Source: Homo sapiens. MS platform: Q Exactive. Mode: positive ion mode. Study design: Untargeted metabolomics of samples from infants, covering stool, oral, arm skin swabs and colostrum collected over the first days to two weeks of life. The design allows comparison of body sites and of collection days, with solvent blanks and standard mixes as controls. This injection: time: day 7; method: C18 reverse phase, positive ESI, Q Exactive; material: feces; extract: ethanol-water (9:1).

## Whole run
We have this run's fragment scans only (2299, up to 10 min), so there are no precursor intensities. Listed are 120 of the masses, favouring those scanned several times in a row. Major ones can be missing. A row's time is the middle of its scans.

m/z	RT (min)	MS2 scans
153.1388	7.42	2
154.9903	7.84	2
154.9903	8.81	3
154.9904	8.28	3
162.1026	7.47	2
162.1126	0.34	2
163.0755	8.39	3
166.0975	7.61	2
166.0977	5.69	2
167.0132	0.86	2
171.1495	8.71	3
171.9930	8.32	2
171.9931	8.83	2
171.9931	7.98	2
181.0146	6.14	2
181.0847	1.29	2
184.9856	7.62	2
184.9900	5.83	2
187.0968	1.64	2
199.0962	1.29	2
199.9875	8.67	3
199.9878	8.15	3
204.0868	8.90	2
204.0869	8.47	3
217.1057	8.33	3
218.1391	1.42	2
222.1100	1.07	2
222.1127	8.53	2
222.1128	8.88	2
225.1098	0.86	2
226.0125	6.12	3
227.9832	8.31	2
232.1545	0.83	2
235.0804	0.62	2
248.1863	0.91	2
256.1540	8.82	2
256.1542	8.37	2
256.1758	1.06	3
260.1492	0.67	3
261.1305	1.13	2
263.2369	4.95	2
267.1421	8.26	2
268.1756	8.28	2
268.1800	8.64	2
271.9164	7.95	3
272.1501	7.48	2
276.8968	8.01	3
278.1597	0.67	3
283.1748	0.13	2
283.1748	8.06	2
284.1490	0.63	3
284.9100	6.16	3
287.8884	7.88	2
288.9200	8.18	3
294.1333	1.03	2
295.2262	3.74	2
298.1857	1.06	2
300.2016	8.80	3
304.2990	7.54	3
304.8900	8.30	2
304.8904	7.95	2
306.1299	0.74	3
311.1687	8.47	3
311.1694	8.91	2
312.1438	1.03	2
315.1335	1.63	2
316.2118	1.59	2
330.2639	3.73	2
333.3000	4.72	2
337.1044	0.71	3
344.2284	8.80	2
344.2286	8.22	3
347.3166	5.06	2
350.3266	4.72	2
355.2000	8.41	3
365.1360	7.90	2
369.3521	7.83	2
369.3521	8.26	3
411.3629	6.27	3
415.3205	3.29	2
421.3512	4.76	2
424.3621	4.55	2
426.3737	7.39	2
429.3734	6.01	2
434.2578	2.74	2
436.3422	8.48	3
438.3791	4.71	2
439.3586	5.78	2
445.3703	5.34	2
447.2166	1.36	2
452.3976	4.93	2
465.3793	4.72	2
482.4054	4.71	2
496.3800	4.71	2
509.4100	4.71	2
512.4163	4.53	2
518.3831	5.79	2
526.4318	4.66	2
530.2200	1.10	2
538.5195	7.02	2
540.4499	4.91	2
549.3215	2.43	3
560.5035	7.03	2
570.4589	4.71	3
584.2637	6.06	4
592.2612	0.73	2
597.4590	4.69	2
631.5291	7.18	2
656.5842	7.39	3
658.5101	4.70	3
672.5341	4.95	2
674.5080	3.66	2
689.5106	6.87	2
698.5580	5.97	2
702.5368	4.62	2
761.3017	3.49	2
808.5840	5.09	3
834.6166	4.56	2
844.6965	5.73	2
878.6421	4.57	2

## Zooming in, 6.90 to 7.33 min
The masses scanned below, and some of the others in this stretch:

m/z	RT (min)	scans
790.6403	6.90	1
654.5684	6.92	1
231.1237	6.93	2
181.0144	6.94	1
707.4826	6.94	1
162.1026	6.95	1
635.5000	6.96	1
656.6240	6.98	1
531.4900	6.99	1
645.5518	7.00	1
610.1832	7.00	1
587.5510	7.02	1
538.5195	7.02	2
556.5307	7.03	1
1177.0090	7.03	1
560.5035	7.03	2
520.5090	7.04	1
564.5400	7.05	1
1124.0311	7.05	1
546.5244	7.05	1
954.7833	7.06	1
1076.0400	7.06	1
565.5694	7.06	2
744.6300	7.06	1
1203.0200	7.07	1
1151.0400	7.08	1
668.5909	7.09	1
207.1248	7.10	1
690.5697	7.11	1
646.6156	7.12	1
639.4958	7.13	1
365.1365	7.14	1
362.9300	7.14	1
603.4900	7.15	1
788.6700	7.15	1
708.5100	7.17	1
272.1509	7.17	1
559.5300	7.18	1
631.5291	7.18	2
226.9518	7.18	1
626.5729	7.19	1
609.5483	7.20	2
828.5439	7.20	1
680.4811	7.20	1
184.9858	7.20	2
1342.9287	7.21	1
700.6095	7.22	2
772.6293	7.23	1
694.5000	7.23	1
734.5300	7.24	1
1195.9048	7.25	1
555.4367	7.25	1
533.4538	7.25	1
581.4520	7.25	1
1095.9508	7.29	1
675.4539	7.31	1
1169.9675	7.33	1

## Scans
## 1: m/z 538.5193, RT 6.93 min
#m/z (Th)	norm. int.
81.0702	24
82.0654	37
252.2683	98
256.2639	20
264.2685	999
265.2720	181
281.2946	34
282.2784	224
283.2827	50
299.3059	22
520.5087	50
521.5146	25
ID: Fragments: 282.2784 C18H36NO+, 264.2685 C18H34N+, 252.2683 C17H34N+. Lipid: Cer 18:1;O2/16:0 (C34H67NO3, [M+H]+).

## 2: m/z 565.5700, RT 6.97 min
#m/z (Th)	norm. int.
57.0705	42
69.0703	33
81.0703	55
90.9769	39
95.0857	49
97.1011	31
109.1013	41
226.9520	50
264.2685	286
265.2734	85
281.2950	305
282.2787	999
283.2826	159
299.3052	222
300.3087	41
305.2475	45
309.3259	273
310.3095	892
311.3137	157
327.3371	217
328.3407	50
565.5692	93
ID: Likely N-[2-(hexadecanoylamino)ethyl]octadecanamide, CCCCCCCCCCCCCCCCCC(=O)NCCNC(=O)CCCCCCCCCCCCCCC or a close isomer (C36H72N2O2, [M+H]+).

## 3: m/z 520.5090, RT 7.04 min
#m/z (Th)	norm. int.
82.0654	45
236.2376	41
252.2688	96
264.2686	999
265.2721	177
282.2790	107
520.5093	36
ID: Elutes with scan 1, and together they fit one molecule, C34H67NO3, as [M+H]+ there and [M+H-H2O]+ here. That would make the ion C34H66NO2+.

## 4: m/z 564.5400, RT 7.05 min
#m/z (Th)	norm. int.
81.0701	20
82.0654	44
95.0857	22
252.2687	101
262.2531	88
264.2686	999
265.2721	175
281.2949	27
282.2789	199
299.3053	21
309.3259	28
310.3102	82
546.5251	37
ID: Assigned product ions: 310.3102 C20H40NO+, 282.2789 C18H36NO+, 264.2686 C18H34N+, 262.2531 C18H32N+, 252.2687 C17H34N+, 82.0654 C5H8N+. C36H70NO3+; most likely C36H69NO3 as [M+H]+. No structure assigned.

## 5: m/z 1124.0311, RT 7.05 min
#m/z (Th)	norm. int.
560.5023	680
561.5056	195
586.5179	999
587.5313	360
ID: Ion formula probably C72H135N2O6+. This ion alone may not settle the call. Some main peaks are unassigned, so the spectrum may be mixed.

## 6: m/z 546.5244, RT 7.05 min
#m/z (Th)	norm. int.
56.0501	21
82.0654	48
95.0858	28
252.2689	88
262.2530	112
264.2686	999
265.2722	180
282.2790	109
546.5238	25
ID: Fragments are those of a ceramide. Mass fits Cer 18:1;O2/18:1, C36H69NO3, as [M+H-H2O]+.

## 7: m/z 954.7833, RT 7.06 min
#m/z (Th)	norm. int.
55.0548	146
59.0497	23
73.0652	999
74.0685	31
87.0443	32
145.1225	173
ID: By mass alone: 73.0652 C4H9O+, 55.0548 C4H7+.

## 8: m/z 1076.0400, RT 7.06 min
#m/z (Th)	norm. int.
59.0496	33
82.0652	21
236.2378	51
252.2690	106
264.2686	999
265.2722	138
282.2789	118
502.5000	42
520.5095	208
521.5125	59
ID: Comes out with scan 1, and together they fit one molecule, C34H67NO3, as [M+H]+ there and [2M+H]+ here. That would make the ion C68H135N2O6+.

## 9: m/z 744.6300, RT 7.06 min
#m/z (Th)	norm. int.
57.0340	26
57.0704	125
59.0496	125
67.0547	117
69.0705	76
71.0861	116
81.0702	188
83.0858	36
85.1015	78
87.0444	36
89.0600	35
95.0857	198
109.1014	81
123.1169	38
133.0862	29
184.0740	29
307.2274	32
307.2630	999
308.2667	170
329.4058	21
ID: By mass alone: 95.0857 C7H11+, 81.0702 C6H9+, 67.0547 C5H7+, 59.0496 C3H7O+, 57.0704 C4H9+.

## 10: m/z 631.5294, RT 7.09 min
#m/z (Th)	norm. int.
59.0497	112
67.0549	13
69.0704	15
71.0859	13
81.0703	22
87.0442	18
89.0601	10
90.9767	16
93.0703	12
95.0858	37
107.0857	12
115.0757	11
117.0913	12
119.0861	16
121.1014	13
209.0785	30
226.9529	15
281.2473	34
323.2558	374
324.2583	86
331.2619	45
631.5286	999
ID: Ion formula probably C38H72NaO5+.

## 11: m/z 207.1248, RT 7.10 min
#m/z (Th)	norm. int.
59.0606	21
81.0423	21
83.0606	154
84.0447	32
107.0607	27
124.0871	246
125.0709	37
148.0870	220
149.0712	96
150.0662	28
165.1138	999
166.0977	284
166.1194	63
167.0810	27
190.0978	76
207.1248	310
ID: Assigned product ions: 166.0977 C8H12N3O+, 165.1138 C8H13N4+, 124.0871 C6H10N3+. C10H15N4O+; most likely C10H14N4O as [M+H]+. No structure assigned.

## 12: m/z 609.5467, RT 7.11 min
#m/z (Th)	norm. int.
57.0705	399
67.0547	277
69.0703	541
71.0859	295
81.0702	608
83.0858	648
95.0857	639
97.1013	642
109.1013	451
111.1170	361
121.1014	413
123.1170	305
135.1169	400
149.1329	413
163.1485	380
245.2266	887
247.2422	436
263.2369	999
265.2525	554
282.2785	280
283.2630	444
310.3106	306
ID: Fragments: 263.2369 C18H31O+, 245.2266 C18H29+, 83.0858 C6H11+. Ion formula probably C38H73O5+.

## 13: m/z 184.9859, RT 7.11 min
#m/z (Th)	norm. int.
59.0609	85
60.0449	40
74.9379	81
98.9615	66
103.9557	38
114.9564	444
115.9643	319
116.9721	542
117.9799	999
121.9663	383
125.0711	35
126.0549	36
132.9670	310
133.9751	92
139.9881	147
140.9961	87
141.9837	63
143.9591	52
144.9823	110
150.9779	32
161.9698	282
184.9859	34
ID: Likely inorganic or metal-containing ion.

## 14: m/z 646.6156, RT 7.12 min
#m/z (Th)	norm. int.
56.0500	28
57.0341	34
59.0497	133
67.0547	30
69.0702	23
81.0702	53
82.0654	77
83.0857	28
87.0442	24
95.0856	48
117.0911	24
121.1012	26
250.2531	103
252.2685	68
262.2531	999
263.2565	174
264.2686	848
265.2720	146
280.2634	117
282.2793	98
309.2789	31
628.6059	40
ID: Lipid: Cer 42:3;O2 (C42H79NO3, [M+H]+).

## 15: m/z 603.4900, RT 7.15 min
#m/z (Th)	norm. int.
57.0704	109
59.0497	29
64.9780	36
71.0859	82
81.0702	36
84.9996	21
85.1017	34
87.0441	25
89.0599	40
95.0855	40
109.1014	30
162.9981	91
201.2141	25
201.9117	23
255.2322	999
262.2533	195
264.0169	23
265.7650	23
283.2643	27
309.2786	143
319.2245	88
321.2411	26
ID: By mass alone: 71.0859 C5H11+, 57.0704 C4H9+.

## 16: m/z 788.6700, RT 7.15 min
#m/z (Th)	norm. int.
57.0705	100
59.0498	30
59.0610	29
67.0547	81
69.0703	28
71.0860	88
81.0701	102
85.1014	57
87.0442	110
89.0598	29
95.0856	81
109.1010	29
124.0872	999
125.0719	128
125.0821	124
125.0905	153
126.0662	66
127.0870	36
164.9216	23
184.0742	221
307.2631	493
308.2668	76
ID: By mass alone: 125.0821 C5H9N4+, 125.0719 C6H9N2O+, 87.0442 C4H7O2+, 81.0701 C6H9+, 57.0705 C4H9+.

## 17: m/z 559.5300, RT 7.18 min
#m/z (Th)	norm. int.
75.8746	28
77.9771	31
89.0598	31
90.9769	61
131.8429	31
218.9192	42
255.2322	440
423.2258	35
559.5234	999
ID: By mass alone: 89.0598 C4H9O2+. Tentative formulas, best first: C34H71O5+ 0.18.

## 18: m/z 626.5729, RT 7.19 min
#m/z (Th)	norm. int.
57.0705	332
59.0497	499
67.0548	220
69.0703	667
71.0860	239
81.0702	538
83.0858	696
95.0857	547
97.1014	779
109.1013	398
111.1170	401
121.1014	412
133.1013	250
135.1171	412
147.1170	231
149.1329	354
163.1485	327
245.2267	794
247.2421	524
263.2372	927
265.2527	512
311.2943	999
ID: C38H76NO5+; most likely C38H72O5 as [M+NH4]+. No structure assigned. Class: Fatty Acyls.

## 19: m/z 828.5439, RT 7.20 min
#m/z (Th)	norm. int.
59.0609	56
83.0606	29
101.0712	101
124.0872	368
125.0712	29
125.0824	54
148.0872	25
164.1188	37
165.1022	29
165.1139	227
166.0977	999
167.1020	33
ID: By mass alone: 101.0712 C4H9N2O+, 59.0609 C2H7N2+.

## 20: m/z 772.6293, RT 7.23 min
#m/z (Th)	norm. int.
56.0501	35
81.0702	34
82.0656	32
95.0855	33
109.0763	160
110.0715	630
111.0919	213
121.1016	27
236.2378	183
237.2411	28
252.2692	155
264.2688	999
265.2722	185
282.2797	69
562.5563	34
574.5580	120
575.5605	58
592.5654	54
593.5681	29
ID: C44H86NO9+; most likely C44H85NO9 as [M+H]+. No structure assigned. Class: Fatty Acyls.

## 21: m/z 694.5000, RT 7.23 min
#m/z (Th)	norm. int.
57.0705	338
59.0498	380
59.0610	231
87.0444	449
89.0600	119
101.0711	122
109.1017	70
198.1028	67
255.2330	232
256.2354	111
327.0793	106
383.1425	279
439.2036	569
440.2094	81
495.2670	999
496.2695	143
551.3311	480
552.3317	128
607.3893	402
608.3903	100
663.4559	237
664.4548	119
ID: Losses from the precursor: CH5N to 663.4559. By mass alone: 101.0711 C4H9N2O+, 87.0444 C4H7O2+, 59.0610 C2H7N2+, 59.0498 C3H7O+, 57.0705 C4H9+.

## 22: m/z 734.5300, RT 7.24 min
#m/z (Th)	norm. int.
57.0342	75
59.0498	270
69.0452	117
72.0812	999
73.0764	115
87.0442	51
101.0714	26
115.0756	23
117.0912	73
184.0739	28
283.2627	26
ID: By mass alone: 73.0764 C3H9N2+, 72.0812 C4H10N+, 69.0452 C3H5N2+, 59.0498 C3H7O+, 57.0342 C3H5O+.

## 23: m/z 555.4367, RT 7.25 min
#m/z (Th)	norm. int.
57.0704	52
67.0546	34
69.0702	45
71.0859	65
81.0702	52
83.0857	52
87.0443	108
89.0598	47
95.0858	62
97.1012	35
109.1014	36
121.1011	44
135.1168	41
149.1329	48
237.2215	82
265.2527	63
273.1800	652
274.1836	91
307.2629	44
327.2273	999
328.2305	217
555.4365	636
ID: By mass alone: 95.0858 C7H11+, 87.0443 C4H7O2+, 83.0857 C6H11+, 81.0702 C6H9+, 71.0859 C5H11+. Tentative formulas, best first: C31H59N2O6+ 0.57.

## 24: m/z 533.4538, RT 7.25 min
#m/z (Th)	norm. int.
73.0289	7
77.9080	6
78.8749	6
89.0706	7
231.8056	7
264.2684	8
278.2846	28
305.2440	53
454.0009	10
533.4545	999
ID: By mass alone: 89.0706 C3H9N2O+, 73.0289 C3H5O2+. Tentative formulas, best first: C29H61N2O6+ 0.10.

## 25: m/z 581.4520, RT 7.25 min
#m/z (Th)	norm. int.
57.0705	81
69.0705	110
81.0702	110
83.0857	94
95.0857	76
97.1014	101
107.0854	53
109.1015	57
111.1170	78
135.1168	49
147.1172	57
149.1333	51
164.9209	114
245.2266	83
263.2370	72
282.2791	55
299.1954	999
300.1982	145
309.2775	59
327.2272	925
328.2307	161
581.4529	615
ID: Ion formula probably C36H62NaO4+.

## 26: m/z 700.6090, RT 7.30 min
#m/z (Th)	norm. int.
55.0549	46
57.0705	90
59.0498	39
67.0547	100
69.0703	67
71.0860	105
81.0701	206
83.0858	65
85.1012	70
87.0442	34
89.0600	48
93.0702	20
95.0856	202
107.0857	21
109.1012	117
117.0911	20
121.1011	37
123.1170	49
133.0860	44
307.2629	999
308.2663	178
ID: Tentative formulas, best first: C41H82NO7+ 0.89. If C41H82NO7+: assigned ions: 307.2629 C20H35O2+, 81.0701 C6H9+.

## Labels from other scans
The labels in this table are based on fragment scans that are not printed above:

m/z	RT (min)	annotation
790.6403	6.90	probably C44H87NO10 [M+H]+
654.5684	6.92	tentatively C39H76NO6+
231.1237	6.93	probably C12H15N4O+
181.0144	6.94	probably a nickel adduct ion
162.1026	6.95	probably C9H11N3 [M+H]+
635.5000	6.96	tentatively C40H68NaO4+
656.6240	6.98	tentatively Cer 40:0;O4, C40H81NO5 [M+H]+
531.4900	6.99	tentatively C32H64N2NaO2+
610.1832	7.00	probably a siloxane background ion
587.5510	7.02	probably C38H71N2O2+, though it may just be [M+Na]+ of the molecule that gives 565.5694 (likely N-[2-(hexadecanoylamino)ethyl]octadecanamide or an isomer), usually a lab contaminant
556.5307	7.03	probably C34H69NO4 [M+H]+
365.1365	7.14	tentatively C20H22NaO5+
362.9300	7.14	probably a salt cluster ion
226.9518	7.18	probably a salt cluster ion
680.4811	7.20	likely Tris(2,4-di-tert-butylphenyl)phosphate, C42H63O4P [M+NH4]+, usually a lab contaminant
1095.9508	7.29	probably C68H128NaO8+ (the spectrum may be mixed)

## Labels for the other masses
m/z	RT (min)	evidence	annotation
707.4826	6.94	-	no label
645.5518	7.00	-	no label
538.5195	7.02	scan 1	Cer 18:1;O2/16:0, C34H67NO3 [M+H]+
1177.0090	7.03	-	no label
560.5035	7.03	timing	probably [M+Na]+ of the molecule that gives 538.5195 (Cer 18:1;O2/16:0)
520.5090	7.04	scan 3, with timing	probably [M+H-H2O]+ of the molecule that gives 538.5195 (Cer 18:1;O2/16:0)
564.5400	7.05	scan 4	probably C36H69NO3 [M+H]+
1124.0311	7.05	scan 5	tentatively C72H135N2O6+ (the spectrum may be mixed)
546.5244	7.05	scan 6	Cer 18:1;O2/18:1, C36H69NO3 [M+H-H2O]+
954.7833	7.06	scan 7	no label
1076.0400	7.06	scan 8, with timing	probably [2M+H]+ of the molecule that gives 538.5195 (Cer 18:1;O2/16:0)
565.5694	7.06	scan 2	likely N-[2-(hexadecanoylamino)ethyl]octadecanamide or an isomer, C36H72N2O2 [M+H]+, usually a lab contaminant
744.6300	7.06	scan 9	no label
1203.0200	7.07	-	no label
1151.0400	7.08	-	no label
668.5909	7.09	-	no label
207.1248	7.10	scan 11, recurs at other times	probably C10H14N4O [M+H]+ (perhaps background, or a peak's tail)
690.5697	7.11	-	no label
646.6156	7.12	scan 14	Cer 42:3;O2, C42H79NO3 [M+H]+
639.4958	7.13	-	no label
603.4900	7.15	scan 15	no label
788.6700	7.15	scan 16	no label
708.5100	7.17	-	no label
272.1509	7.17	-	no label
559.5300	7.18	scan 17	no label
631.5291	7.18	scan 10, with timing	probably [M+Na]+ of the molecule that gives 626.5729 (C38H72O5)
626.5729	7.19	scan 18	probably C38H72O5 [M+NH4]+
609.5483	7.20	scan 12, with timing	probably [M+H]+ of the molecule that gives 626.5729 (C38H72O5)
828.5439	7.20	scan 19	no label
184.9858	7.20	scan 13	probably an inorganic or metal-containing ion
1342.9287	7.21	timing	probably [2M+NH4]+ of the molecule that gives 680.4811 (likely Tris(2,4-di-tert-butylphenyl)phosphate), usually a lab contaminant
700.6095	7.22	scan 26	no label
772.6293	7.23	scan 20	probably C44H85NO9 [M+H]+
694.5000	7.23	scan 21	no label
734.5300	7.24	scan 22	no label
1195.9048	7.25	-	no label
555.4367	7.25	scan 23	no label
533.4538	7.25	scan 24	no label
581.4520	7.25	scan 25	tentatively C36H62NaO4+
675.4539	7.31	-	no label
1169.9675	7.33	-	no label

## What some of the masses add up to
- At 7.02 min, 4 masses probably come from one molecule, Cer 18:1;O2/16:0 (C34H67NO3): 538.5195 [M+H]+, 560.5035 [M+Na]+, 520.5090 [M+H-H2O]+ and 1076.0400 [2M+H]+.
- At 7.19 min, 3 masses probably come from one molecule, C38H72O5: 626.5729 [M+NH4]+, 609.5483 [M+H]+ and 631.5291 [M+Na]+.
- At 7.20 min, 2 masses probably come from one molecule, likely Tris(2,4-di-tert-butylphenyl)phosphate (C42H63O4P), usually a lab contaminant: 680.4811 [M+NH4]+ and 1342.9287 [2M+NH4]+.